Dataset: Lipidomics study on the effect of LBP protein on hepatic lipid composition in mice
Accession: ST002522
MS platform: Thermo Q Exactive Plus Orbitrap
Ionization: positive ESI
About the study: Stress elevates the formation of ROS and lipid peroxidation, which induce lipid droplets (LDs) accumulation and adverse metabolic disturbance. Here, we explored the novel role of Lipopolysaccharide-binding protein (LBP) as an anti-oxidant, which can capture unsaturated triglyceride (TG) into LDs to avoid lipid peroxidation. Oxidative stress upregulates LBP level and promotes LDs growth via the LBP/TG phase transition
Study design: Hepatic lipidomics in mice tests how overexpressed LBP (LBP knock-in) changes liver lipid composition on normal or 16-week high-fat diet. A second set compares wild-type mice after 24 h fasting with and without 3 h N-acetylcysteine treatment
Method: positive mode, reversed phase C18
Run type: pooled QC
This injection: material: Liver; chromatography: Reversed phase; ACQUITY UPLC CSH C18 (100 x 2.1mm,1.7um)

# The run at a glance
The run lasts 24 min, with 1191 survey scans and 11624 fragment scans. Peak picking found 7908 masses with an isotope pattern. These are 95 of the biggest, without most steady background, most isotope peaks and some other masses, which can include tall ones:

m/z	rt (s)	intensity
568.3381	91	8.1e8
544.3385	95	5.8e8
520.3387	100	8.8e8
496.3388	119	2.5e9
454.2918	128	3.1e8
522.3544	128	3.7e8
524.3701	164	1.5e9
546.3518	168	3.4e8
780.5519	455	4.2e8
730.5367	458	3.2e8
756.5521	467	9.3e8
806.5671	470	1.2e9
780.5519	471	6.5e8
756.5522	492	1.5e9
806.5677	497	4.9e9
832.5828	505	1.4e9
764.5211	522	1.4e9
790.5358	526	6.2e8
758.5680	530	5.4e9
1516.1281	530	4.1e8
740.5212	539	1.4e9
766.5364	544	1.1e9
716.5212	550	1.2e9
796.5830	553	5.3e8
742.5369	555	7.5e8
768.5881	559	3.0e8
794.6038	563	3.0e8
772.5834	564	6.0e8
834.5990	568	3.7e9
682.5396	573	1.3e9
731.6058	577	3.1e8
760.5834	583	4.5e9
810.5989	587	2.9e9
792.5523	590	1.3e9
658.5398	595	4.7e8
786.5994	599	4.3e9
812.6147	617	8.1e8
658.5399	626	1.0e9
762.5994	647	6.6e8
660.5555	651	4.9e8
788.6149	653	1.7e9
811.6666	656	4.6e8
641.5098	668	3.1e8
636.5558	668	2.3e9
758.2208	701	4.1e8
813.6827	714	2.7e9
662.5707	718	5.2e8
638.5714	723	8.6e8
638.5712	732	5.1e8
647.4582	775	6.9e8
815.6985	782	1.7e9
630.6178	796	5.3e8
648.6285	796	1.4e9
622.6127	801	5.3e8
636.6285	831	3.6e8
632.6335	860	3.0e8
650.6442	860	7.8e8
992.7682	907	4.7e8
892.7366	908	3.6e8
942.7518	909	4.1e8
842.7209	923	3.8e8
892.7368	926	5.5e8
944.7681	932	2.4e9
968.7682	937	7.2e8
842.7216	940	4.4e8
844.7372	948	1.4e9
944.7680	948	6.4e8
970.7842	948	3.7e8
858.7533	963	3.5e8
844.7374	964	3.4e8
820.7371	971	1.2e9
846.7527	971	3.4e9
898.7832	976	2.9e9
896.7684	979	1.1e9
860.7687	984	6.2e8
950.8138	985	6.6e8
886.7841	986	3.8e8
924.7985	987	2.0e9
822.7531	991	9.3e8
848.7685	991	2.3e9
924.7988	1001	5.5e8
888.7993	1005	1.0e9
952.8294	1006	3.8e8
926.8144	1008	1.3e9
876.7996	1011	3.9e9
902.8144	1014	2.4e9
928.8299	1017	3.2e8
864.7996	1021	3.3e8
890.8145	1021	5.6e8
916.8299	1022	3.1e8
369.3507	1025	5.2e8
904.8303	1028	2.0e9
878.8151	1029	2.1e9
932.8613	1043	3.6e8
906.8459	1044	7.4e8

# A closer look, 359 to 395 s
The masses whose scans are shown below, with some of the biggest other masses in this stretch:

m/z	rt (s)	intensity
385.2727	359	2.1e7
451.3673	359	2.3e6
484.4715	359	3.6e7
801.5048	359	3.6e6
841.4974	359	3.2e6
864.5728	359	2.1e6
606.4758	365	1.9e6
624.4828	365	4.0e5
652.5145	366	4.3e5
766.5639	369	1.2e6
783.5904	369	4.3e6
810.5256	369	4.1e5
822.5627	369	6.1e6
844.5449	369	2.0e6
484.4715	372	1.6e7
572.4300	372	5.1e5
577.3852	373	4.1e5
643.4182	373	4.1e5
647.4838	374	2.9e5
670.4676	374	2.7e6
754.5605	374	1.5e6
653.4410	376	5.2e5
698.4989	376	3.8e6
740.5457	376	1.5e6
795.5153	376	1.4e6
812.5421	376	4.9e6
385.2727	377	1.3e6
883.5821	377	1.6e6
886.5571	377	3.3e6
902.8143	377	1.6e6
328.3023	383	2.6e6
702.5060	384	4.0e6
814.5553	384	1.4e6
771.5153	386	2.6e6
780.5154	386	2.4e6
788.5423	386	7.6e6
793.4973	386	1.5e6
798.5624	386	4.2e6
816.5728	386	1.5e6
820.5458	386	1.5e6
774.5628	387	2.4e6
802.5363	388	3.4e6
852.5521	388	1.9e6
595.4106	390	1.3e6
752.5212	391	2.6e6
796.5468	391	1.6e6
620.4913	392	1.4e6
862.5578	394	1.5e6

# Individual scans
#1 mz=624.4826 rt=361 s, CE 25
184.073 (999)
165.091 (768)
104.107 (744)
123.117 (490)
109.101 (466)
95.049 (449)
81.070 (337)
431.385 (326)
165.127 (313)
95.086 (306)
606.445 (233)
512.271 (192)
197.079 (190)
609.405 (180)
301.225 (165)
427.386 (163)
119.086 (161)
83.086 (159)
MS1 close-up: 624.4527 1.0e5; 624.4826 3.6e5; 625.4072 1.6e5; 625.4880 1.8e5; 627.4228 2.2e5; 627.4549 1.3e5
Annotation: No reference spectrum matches. Formula: undetermined. Low-mass fragments fit 123.117 C9H15+, 119.086 C9H11+, 109.101 C8H13+, 104.107 C5H14NO+, 95.086 C7H11+, 95.049 C6H7O+, 83.086 C6H11+, 81.070 C6H9+. Commonly read as 104.107 (choline), though other structures fit.

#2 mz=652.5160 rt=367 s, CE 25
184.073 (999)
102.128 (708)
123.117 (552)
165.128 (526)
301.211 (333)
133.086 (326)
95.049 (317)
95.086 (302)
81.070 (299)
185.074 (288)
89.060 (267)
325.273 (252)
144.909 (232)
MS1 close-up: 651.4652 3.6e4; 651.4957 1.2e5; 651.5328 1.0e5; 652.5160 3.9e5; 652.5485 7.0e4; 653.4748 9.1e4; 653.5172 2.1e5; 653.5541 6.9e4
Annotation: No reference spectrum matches. Formula: undetermined. Low-mass fragments fit 133.086 C6H13O3+, 123.117 C9H15+, 102.128 C6H16N+, 95.086 C7H11+, 95.049 C6H7O+, 89.060 C4H9O2+, 81.070 C6H9+. Commonly read as 133.086 (polyethylene glycol unit), 89.060 (polyethylene glycol unit), though other structures fit.

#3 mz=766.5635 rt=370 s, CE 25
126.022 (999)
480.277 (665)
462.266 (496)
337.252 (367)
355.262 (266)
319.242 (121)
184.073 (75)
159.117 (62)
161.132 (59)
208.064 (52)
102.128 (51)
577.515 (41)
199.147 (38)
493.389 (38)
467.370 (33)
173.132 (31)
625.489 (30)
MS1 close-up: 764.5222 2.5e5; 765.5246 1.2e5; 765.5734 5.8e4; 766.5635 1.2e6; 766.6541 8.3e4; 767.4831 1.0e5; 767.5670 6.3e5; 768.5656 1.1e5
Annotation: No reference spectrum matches. Formula: undetermined. Low-mass fragments fit 161.132 C12H17+, 159.117 C12H15+, 102.128 C6H16N+.

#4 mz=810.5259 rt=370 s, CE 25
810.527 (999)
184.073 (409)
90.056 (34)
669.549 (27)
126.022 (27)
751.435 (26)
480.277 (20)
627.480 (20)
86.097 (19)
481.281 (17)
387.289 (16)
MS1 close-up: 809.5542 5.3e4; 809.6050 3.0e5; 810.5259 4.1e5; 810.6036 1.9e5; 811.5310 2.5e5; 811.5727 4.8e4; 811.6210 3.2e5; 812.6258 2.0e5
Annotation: Ion formula probably C44H77NO10P+. (p = 0.67).
Candidates, with the chance of each:
  CCCCCC=CCC1C(=CC2OC2CCCC(=O)OC(COC(=O)CCCCCCCCCCCCCCC)COP(=O)([O-])OCC[N+](C)(C)C)C(=O)CC1O as [M+H-H2O]+, p=5%
  CCCCCC(=O)C=CC=CCCCCCCCC(=O)OC(COC(=O)CCCCCCCCc1oc(CCC)c(C)c1C)COP(=O)([O-])OCC[N+](C)(C)C as [M+H]+, p=5%
  CCCCCC=CCC1C=CC(=O)C1=CC1OC1CCCC(=O)OC(COC(=O)CCCCCCCCCCCCCCC)COP(=O)(O)OCC[N+](C)(C)C as [M]+, p=4%
  CCCCCCCCCCCCCCCC(=O)OCC(COP(=O)([O-])OCC[N+](C)(C)C)OC(=O)CCCC=CCC1C=CC(=O)C1=CC1OC1CCCCC as [M+H]+, p=4%
  PC(DiMe(9,3)/DiMe(9,3)), CCCc1oc(CCCCCCCCC(=O)OCC(COP(=O)(O)OCC[N+](C)(C)C)OC(=O)CCCCCCCCc2oc(CCC)c(C)c2C)c(C)c1C as [M]+, p=3%
  other, p=79%
Peaks:
  810.527: C44H77NO10P+ (precursor)
  669.549: C43H73O5+
  627.480: C43H63O3+
  184.073: C5H15NO4P+
  90.056: C3H8NO2+
  86.097: C5H12N+

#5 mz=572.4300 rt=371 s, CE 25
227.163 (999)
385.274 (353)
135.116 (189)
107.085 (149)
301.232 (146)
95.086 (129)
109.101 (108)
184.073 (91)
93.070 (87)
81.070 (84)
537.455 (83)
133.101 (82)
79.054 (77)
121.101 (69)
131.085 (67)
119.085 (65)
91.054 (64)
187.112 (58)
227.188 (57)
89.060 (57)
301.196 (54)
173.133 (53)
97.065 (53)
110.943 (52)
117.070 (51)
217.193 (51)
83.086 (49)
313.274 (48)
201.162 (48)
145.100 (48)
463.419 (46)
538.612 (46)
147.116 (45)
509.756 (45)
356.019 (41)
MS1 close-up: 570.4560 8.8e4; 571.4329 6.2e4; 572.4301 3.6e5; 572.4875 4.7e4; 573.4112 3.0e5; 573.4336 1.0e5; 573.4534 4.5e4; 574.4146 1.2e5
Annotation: Composition C35H58NO5+; not identified further.

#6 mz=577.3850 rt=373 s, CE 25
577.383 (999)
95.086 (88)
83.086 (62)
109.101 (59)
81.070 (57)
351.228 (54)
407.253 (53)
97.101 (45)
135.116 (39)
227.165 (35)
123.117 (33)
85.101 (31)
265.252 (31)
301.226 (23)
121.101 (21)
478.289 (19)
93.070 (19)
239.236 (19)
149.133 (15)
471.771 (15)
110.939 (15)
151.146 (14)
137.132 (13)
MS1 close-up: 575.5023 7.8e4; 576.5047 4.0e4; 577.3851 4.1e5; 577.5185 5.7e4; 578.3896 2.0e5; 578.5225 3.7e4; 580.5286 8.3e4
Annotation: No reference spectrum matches. Candidate ion formulas, none certain: C32H53N2O7+, score 0.21. Low-mass fragments fit 149.133 C11H17+, 137.132 C10H17+, 135.116 C10H15+, 123.117 C9H15+, 121.101 C9H13+, 109.101 C8H13+, 97.101 C7H13+, 95.086 C7H11+, 93.070 C7H9+, 85.101 C6H13+, 83.086 C6H11+, 81.070 C6H9+.

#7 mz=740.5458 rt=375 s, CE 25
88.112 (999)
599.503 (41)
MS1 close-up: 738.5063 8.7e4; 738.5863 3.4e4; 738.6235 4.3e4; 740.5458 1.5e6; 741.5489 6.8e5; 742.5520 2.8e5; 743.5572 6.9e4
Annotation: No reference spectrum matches. Candidate ion formulas, none certain: C45H74NO7+, score 0.72. The first would be C45H73NO7 as [M+H]+. If C45H74NO7+: fragment formulas: 599.503 C39H67O4+, 88.112 C5H14N+.

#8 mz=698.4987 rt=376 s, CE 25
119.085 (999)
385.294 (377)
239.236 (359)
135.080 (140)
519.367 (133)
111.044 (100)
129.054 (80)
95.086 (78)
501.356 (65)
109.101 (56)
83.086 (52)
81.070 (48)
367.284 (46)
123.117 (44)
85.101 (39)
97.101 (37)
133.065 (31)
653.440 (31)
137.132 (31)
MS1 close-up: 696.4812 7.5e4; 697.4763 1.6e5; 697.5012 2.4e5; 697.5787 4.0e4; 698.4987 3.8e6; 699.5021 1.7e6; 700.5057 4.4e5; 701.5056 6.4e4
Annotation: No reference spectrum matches. Formula: undetermined. Low-mass fragments fit 119.085 C9H11+, 111.044 C6H7O2+, 109.101 C8H13+, 95.086 C7H11+, 83.086 C6H11+.

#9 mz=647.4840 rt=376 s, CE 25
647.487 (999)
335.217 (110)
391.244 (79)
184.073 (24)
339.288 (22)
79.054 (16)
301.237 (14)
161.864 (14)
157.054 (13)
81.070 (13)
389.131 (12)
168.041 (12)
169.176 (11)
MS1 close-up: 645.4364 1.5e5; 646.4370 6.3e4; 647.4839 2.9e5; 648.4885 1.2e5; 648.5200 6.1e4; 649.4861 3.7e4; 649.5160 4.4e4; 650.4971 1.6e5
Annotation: Ion formula probably C37H68NaO7+. A better scan would help confirm this.

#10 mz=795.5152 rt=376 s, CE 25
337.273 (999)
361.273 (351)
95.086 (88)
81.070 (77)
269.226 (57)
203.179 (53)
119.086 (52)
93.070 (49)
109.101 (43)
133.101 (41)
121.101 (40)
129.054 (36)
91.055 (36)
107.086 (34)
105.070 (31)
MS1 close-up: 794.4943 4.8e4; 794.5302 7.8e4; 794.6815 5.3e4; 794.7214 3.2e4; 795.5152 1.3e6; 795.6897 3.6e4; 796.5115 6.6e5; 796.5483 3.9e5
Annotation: Composition C44H76O10P+; not identified further.

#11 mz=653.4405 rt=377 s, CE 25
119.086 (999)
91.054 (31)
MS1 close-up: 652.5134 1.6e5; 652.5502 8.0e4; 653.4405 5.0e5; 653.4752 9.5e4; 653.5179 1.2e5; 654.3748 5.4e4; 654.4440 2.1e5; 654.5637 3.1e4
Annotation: Ion formula probably C40H61O7+. Another ion of the same compound would help confirm this. (p = 0.82).
Peaks:
  119.086: C9H11+

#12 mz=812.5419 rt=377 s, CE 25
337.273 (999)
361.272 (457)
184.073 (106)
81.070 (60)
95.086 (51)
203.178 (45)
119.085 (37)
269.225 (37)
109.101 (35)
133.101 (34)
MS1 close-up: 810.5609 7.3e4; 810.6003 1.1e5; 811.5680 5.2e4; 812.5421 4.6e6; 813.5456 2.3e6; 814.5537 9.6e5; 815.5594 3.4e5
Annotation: Composition C44H79NO10P+; not identified further.

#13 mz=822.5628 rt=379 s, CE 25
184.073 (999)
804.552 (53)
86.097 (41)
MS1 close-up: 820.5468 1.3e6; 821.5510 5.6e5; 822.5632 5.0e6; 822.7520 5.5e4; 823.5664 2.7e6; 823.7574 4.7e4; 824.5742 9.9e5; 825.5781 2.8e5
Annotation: Probably PC 38:6;O, C46H80NO9P, as [M+H]+. (p = 0.88).
Peaks:
  804.552: C46H79NO8P+
  184.073: C5H15NO4P+
  86.097: C5H12N+

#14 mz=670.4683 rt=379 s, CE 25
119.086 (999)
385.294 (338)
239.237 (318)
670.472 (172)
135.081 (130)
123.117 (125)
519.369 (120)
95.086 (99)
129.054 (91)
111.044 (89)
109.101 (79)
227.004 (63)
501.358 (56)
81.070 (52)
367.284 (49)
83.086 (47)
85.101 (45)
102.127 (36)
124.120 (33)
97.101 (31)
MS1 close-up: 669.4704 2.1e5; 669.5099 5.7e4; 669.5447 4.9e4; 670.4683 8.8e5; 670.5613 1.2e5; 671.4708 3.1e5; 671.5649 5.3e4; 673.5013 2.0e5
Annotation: Ion C40H64NO7+, likely [M+NH4]+ of C40H60O7; structure open. (p = 0.77).
Peaks:
  670.472: C40H64NO7+ (precursor)
  519.369: C31H51O6+
  501.358: C31H49O5+
  385.294: C22H41O5+
  367.284: C22H39O4+
  239.237: C16H31O+
  135.081: C9H11O+
  129.054: C6H9O3+
  123.117: C9H15+
  119.086: C9H11+
  111.044: C6H7O2+
  109.101: C8H13+
  95.086: C7H11+
  85.101: C6H13+
  83.086: C6H11+
  81.070: C6H9+

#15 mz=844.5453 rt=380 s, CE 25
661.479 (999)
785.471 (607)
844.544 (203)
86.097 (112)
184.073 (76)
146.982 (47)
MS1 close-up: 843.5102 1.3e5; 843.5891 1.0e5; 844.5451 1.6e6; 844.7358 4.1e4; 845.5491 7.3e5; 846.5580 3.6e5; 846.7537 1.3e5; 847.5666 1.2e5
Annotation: Comes out with scan 13, and together they fit one molecule, C46H80NO9P, as [M+H]+ there and [M+Na]+ here. Probably PC 38:6;O, C46H80NO9P, as [M+Na]+. (p = 0.80).
Peaks:
  844.544: C46H80NNaO9P+ (precursor)
  785.471: C43H71NaO9P+
  146.982: C2H5NaO4P+
  86.097: C5H12N+

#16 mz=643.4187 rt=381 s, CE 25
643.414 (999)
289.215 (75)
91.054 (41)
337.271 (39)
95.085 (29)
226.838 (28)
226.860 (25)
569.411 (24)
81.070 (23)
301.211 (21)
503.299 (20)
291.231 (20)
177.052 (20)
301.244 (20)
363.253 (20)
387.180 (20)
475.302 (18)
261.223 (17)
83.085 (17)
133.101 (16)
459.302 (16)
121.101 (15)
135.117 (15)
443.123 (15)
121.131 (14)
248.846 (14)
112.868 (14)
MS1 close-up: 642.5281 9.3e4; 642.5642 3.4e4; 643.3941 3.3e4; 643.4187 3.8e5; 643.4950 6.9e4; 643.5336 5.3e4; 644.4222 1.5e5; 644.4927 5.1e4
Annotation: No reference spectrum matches. Formula: undetermined. Low-mass fragments fit 135.117 C10H15+, 133.101 C10H13+, 121.101 C9H13+, 95.085 C7H11+, 91.054 C7H7+, 83.085 C6H11+, 81.070 C6H9+. Commonly read as 91.054 (benzyl or tropylium), though other structures fit.

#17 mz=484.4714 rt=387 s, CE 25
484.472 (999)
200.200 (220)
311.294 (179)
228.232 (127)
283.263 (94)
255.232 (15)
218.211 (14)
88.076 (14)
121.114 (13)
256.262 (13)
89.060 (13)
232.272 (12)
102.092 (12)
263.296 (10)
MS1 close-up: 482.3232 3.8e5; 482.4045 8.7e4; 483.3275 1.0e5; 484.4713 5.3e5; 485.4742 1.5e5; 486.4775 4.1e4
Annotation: Ion formula probably C30H62NO3+. A better scan would help confirm this. (p = 0.82).
Peaks:
  484.472: C30H62NO3+ (precursor)
  283.263: C18H35O2+
  255.232: C16H31O2+
  218.211: C12H28NO2+
  200.200: C12H26NO+
  102.092: C5H12NO+
  88.076: C4H10NO+

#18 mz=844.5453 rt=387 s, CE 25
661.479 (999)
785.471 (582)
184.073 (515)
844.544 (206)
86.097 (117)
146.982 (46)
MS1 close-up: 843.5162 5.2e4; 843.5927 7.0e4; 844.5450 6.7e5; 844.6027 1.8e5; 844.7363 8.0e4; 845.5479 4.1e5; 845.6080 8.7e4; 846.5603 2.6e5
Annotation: Comes out with scan 13, and together they fit one molecule, C46H80NO9P, as [M+H]+ there and [M+Na]+ here. Probably PC 38:6;O, C46H80NO9P, as [M+Na]+. (p = 0.80).
Peaks:
  844.544: C46H80NNaO9P+ (precursor)
  785.471: C43H71NaO9P+
  146.982: C2H5NaO4P+
  86.097: C5H12N+

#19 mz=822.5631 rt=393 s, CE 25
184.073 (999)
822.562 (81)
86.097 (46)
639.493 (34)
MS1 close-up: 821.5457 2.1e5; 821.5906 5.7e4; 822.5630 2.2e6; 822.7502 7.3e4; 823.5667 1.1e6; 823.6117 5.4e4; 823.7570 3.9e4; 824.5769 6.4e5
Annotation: Ion C46H81NO9P+, likely [M+H]+ of C46H80NO9P; structure open. (p = 0.88). Class: Glycerophospholipids.
Peaks:
  822.562: C46H81NO9P+ (precursor)
  184.073: C5H15NO4P+
  86.097: C5H12N+

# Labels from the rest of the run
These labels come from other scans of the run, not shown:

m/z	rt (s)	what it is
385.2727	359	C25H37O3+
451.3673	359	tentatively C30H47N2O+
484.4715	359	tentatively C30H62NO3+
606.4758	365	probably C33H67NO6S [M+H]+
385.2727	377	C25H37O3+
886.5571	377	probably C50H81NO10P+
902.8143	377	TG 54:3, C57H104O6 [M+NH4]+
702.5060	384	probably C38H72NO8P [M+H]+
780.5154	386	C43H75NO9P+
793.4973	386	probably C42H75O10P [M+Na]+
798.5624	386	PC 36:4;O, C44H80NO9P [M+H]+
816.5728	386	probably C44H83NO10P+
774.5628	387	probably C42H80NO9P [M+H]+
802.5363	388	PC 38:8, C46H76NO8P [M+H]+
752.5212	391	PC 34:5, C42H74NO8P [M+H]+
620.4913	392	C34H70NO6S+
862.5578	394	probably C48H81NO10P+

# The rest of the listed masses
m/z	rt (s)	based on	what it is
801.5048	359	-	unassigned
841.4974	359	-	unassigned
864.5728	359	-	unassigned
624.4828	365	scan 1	unassigned
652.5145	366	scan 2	unassigned
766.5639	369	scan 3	unassigned
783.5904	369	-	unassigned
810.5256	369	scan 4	tentatively C44H77NO10P+
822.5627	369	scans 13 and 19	likely PC 38:6;O, C46H80NO9P [M+H]+
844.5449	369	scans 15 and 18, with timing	probably [M+Na]+ of the molecule that gives 822.5627 (likely PC 38:6;O)
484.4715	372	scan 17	tentatively C30H62NO3+
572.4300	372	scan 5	probably C35H58NO5+
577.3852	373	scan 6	unassigned
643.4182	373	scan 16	unassigned
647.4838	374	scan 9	tentatively C37H68NaO7+
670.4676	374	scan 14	probably C40H60O7 [M+NH4]+
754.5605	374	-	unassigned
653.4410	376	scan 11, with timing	probably [M+H]+ of the molecule that gives 670.4676 (C40H60O7)
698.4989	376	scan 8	unassigned
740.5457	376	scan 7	unassigned
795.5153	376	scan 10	probably C44H76O10P+
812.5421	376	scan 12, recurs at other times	probably C44H79NO10P+ (perhaps background, or a peak's tail)
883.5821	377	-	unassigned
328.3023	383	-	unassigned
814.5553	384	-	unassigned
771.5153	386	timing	probably [M+H]+ of the molecule that gives 793.4973 (C42H75O10P)
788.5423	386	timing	probably [M+NH4]+ of the molecule that gives 793.4973 (C42H75O10P)
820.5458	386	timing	probably [M+Na]+ of the molecule that gives 798.5624 (PC 36:4;O)
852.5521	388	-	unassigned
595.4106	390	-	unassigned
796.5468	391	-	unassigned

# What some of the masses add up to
- At 369 s, 2 masses probably come from one molecule, likely PC 38:6;O (C46H80NO9P): 822.5627 [M+H]+ and 844.5449 [M+Na]+.
- At 374 s, 2 masses probably come from one molecule, C40H60O7: 670.4676 [M+NH4]+ and 653.4410 [M+H]+.
- At 386 s, 2 masses probably come from one molecule, PC 36:4;O (C44H80NO9P): 798.5624 [M+H]+ and 820.5458 [M+Na]+.
- At 386 s, 3 masses probably come from one molecule, C42H75O10P: 793.4973 [M+Na]+, 771.5153 [M+H]+ and 788.5423 [M+NH4]+.